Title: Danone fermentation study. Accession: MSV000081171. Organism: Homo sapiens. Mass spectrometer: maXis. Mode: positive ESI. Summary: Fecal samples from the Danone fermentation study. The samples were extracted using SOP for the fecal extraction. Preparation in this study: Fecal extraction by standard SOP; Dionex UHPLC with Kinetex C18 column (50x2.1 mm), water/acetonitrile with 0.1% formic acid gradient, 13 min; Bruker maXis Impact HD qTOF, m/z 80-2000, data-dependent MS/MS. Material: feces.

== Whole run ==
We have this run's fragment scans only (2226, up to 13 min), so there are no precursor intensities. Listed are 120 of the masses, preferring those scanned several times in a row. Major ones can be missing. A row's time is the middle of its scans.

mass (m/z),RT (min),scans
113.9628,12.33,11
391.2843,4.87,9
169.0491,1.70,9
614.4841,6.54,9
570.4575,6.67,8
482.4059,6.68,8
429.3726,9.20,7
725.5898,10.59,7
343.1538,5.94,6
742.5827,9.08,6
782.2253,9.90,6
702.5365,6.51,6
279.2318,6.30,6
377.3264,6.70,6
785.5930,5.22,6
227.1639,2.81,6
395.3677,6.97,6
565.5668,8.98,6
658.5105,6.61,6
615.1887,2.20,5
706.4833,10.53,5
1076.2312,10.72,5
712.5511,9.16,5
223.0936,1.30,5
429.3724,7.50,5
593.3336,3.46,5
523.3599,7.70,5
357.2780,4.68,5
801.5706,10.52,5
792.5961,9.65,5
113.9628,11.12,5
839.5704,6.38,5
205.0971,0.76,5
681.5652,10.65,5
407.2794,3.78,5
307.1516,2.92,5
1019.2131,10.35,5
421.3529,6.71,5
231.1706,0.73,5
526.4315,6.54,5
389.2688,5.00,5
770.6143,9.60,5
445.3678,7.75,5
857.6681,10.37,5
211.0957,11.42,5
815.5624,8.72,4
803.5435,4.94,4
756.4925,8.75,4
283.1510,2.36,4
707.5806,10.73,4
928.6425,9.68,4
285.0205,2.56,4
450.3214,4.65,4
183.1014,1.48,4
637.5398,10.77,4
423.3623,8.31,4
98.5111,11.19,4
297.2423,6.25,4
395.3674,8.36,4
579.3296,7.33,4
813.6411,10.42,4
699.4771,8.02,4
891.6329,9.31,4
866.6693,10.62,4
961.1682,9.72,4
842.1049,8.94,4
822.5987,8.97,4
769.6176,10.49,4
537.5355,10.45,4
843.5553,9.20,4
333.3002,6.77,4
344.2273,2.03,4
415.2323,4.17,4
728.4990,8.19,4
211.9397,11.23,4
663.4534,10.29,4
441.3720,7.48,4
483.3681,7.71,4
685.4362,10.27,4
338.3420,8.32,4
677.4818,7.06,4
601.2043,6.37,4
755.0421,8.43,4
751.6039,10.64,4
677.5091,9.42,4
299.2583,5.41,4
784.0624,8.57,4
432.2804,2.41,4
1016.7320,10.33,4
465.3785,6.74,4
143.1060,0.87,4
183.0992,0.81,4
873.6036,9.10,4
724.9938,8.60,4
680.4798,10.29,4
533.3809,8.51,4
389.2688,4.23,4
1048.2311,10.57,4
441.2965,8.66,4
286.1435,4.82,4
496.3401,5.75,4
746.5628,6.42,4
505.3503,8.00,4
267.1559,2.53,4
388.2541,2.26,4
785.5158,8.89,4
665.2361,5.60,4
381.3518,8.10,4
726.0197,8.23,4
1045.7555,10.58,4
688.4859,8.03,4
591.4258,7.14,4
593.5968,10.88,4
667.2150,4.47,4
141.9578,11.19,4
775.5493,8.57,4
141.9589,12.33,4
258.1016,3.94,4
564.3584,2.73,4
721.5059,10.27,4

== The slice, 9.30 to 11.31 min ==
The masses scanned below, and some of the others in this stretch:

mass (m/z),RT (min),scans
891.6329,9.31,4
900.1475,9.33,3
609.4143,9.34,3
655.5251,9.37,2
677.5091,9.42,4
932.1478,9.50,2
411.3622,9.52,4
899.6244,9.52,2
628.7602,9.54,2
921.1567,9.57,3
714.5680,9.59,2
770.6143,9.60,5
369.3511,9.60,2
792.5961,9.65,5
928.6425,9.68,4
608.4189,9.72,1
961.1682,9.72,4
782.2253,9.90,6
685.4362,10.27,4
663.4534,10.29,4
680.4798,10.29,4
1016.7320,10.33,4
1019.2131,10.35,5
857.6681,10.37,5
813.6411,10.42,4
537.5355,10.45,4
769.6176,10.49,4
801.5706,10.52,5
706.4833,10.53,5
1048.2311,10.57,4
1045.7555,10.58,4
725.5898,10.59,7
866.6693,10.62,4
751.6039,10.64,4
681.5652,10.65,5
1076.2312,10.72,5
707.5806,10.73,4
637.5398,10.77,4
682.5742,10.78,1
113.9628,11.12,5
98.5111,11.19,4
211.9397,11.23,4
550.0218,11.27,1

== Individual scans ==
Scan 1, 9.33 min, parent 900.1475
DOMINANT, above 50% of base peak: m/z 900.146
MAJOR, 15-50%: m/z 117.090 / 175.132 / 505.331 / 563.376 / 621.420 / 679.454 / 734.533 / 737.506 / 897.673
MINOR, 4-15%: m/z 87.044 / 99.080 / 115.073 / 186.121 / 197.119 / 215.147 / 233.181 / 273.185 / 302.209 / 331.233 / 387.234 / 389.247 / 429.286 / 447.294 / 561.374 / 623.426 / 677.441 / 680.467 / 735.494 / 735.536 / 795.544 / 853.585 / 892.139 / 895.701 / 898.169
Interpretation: Small ions: 99.080 C6H11O+, 87.044 C4H7O2+.

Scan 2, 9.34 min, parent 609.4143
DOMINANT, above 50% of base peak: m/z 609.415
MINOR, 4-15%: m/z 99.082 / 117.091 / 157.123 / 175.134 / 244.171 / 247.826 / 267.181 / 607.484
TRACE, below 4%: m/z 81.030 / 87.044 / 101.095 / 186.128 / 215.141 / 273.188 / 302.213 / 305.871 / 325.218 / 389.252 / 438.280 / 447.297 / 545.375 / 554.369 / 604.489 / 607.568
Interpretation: Small ions: 117.091 C6H13O2+, 87.044 C4H7O2+.

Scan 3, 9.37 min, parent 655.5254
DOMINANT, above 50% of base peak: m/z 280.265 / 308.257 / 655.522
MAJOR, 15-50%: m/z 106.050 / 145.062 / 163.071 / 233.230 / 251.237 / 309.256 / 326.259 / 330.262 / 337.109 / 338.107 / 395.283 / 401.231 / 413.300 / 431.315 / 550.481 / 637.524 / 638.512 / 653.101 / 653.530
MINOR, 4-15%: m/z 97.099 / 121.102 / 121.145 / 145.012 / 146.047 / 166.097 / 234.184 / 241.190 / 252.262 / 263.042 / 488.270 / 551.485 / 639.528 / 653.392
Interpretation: Likely formula C37H70N2O7 ([M+H]+, ion C37H71N2O7+).

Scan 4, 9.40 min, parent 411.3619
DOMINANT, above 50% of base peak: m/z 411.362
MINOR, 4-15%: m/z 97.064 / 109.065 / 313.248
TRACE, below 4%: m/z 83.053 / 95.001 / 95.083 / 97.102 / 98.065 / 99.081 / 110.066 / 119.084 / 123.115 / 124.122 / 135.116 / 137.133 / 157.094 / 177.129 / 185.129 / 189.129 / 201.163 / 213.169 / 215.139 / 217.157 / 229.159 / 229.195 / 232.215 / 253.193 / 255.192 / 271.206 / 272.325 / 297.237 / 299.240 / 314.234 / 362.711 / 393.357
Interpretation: Likely formula C29H46O ([M+H]+, ion C29H47O+).

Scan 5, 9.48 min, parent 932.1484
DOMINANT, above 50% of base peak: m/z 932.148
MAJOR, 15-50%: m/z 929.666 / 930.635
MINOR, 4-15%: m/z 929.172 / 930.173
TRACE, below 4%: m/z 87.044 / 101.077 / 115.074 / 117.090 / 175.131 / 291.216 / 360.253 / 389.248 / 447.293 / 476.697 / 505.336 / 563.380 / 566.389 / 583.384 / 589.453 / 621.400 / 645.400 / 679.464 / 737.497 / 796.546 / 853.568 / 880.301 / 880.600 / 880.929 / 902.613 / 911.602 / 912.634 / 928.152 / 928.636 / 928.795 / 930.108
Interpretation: Small ions: 115.074 C6H11O2+, 87.044 C4H7O2+.

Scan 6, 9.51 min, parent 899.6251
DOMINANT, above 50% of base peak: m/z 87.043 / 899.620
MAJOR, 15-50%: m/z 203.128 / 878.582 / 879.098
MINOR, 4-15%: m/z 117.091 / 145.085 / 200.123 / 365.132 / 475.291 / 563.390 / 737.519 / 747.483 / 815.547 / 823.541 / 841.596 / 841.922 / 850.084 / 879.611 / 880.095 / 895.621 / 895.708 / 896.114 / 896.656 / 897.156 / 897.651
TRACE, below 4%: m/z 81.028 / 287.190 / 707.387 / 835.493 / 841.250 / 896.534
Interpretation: Small ions: 145.085 C7H13O3+, 117.091 C6H13O2+.

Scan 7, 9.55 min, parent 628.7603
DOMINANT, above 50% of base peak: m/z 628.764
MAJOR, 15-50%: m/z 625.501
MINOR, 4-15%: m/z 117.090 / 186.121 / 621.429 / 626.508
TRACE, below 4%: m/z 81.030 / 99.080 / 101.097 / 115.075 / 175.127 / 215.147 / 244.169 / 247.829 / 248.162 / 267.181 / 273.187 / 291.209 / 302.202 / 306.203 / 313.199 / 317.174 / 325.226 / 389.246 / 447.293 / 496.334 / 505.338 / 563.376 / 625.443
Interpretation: Reads as inorganic or metal-containing ion. A better scan would help confirm this. Estimated probability 0.68.

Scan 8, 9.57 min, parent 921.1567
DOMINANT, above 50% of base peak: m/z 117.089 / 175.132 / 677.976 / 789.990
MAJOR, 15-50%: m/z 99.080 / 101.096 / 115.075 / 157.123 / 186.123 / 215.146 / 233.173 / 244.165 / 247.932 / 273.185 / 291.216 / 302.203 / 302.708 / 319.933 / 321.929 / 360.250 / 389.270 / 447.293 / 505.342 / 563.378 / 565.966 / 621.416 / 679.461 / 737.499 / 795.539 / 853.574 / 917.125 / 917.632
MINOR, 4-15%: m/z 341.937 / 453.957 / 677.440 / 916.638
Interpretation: Small ions: 115.075 C6H11O2+, 101.096 C6H13O+, 99.080 C6H11O+.

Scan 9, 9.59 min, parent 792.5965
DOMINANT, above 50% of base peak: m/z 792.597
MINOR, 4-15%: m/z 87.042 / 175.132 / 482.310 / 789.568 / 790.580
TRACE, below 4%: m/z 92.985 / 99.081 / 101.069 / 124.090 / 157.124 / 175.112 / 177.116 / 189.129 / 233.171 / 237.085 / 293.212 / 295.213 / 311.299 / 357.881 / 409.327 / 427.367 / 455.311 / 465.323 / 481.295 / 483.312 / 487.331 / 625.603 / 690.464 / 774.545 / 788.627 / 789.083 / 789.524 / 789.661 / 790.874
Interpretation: The ion is C44H83NNaO9+. This ion alone may not settle the call.

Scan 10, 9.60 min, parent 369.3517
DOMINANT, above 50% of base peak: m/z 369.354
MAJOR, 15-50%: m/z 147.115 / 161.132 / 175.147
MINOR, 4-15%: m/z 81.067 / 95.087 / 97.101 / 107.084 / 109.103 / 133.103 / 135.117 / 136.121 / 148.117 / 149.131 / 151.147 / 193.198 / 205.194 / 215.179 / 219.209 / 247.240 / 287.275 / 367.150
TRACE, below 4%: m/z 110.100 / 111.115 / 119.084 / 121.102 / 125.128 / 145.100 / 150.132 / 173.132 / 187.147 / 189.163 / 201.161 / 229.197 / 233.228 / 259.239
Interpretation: Small ions: 173.132 C13H17+, 161.132 C12H17+, 145.100 C11H13+, 97.101 C7H13+.

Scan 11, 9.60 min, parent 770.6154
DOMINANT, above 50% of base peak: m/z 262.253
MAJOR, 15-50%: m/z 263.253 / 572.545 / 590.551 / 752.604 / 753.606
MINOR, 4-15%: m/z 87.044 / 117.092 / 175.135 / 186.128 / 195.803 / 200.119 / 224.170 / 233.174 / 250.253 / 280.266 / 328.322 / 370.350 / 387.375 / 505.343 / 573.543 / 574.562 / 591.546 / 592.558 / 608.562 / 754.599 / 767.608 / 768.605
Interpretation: Ion formula probably C44H84NO9+. A better scan would help confirm this.

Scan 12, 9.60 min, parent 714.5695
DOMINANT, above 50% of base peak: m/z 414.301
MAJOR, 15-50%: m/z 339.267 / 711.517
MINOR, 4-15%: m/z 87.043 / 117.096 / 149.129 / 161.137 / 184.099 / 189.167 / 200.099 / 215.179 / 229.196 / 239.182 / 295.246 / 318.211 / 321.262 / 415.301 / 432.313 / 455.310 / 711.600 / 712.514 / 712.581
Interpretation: Ion formula probably C41H80NO6S+. Estimated probability 0.55.
Assigned peaks:
- 87.043: C4H7O2+
- 215.179: C16H23+
- 239.182: C15H27S+
- 321.262: C17H37O5+
- 339.267: C24H35O+
- 414.301: C23H44NO3S+
- 432.313: C23H46NO4S+

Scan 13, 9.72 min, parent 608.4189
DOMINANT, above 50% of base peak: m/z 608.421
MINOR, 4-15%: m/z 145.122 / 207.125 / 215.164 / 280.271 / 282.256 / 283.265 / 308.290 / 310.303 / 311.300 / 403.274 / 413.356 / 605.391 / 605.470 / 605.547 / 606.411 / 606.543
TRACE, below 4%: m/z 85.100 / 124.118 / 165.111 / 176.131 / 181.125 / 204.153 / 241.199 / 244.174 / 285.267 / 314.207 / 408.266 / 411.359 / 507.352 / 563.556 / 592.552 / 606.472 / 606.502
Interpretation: Small ions: 145.122 C8H17O2+, 85.100 C6H13+.

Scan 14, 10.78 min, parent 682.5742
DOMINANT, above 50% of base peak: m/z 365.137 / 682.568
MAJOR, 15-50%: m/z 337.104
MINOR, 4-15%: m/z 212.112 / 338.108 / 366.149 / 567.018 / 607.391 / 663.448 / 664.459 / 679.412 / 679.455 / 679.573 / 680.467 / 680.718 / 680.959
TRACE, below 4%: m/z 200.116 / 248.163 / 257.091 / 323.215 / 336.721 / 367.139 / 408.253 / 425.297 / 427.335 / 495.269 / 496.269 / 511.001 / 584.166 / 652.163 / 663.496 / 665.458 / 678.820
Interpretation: Formula candidates: C37H81NO7P+, score 0.09.

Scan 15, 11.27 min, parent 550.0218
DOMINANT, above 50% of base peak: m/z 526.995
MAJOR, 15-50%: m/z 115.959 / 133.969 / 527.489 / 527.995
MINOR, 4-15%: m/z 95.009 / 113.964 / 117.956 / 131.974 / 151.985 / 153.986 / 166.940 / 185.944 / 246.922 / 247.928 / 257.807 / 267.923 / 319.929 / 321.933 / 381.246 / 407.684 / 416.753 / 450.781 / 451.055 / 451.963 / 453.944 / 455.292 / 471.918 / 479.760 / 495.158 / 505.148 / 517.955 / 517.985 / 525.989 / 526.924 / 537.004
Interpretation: Reads as inorganic or metal-containing ion. Estimated probability 0.65.

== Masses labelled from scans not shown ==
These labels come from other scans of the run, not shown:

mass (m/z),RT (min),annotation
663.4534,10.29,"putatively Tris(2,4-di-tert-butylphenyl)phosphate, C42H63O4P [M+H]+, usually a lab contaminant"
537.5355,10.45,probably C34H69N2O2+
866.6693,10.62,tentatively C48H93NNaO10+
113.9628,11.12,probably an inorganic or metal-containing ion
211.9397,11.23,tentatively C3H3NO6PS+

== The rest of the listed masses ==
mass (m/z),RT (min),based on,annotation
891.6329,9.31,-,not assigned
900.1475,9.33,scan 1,not assigned
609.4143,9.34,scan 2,not assigned
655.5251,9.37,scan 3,probably C37H70N2O7 [M+H]+
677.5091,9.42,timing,probably [M+Na]+ of the molecule that gives 655.5251 (C37H70N2O7)
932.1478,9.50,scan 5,not assigned
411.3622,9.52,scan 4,probably C29H46O [M+H]+
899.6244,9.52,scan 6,not assigned
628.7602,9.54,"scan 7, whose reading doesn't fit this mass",not assigned
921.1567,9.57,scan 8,not assigned
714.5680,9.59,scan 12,tentatively C41H80NO6S+
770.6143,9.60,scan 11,tentatively C44H84NO9+
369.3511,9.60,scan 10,not assigned
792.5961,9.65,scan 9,probably C44H83NNaO9+
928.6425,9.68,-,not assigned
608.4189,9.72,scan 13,not assigned
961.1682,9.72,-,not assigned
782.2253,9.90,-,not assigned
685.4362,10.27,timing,"probably [M+Na]+ of the molecule that gives 663.4534 (putatively Tris(2,4-di-tert-butylphenyl)phosphate), usually a lab contaminant"
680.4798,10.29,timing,"probably [M+NH4]+ of the molecule that gives 663.4534 (putatively Tris(2,4-di-tert-butylphenyl)phosphate), usually a lab contaminant"
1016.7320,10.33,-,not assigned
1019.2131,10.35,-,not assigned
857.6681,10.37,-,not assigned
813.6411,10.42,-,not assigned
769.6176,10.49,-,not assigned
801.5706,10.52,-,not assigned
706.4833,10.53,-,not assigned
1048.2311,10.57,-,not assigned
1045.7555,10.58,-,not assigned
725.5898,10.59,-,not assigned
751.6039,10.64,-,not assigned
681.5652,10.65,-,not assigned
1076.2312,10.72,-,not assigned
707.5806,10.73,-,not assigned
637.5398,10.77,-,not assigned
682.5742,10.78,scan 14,not assigned
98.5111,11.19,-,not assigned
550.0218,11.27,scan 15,probably an inorganic or metal-containing ion

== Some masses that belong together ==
- At 9.37 min, 2 masses probably come from one molecule, C37H70N2O7: 655.5251 [M+H]+ and 677.5091 [M+Na]+.
- At 10.29 min, 3 masses probably come from one molecule, putatively Tris(2,4-di-tert-butylphenyl)phosphate (C42H63O4P), usually a lab contaminant: 663.4534 [M+H]+, 685.4362 [M+Na]+ and 680.4798 [M+NH4]+.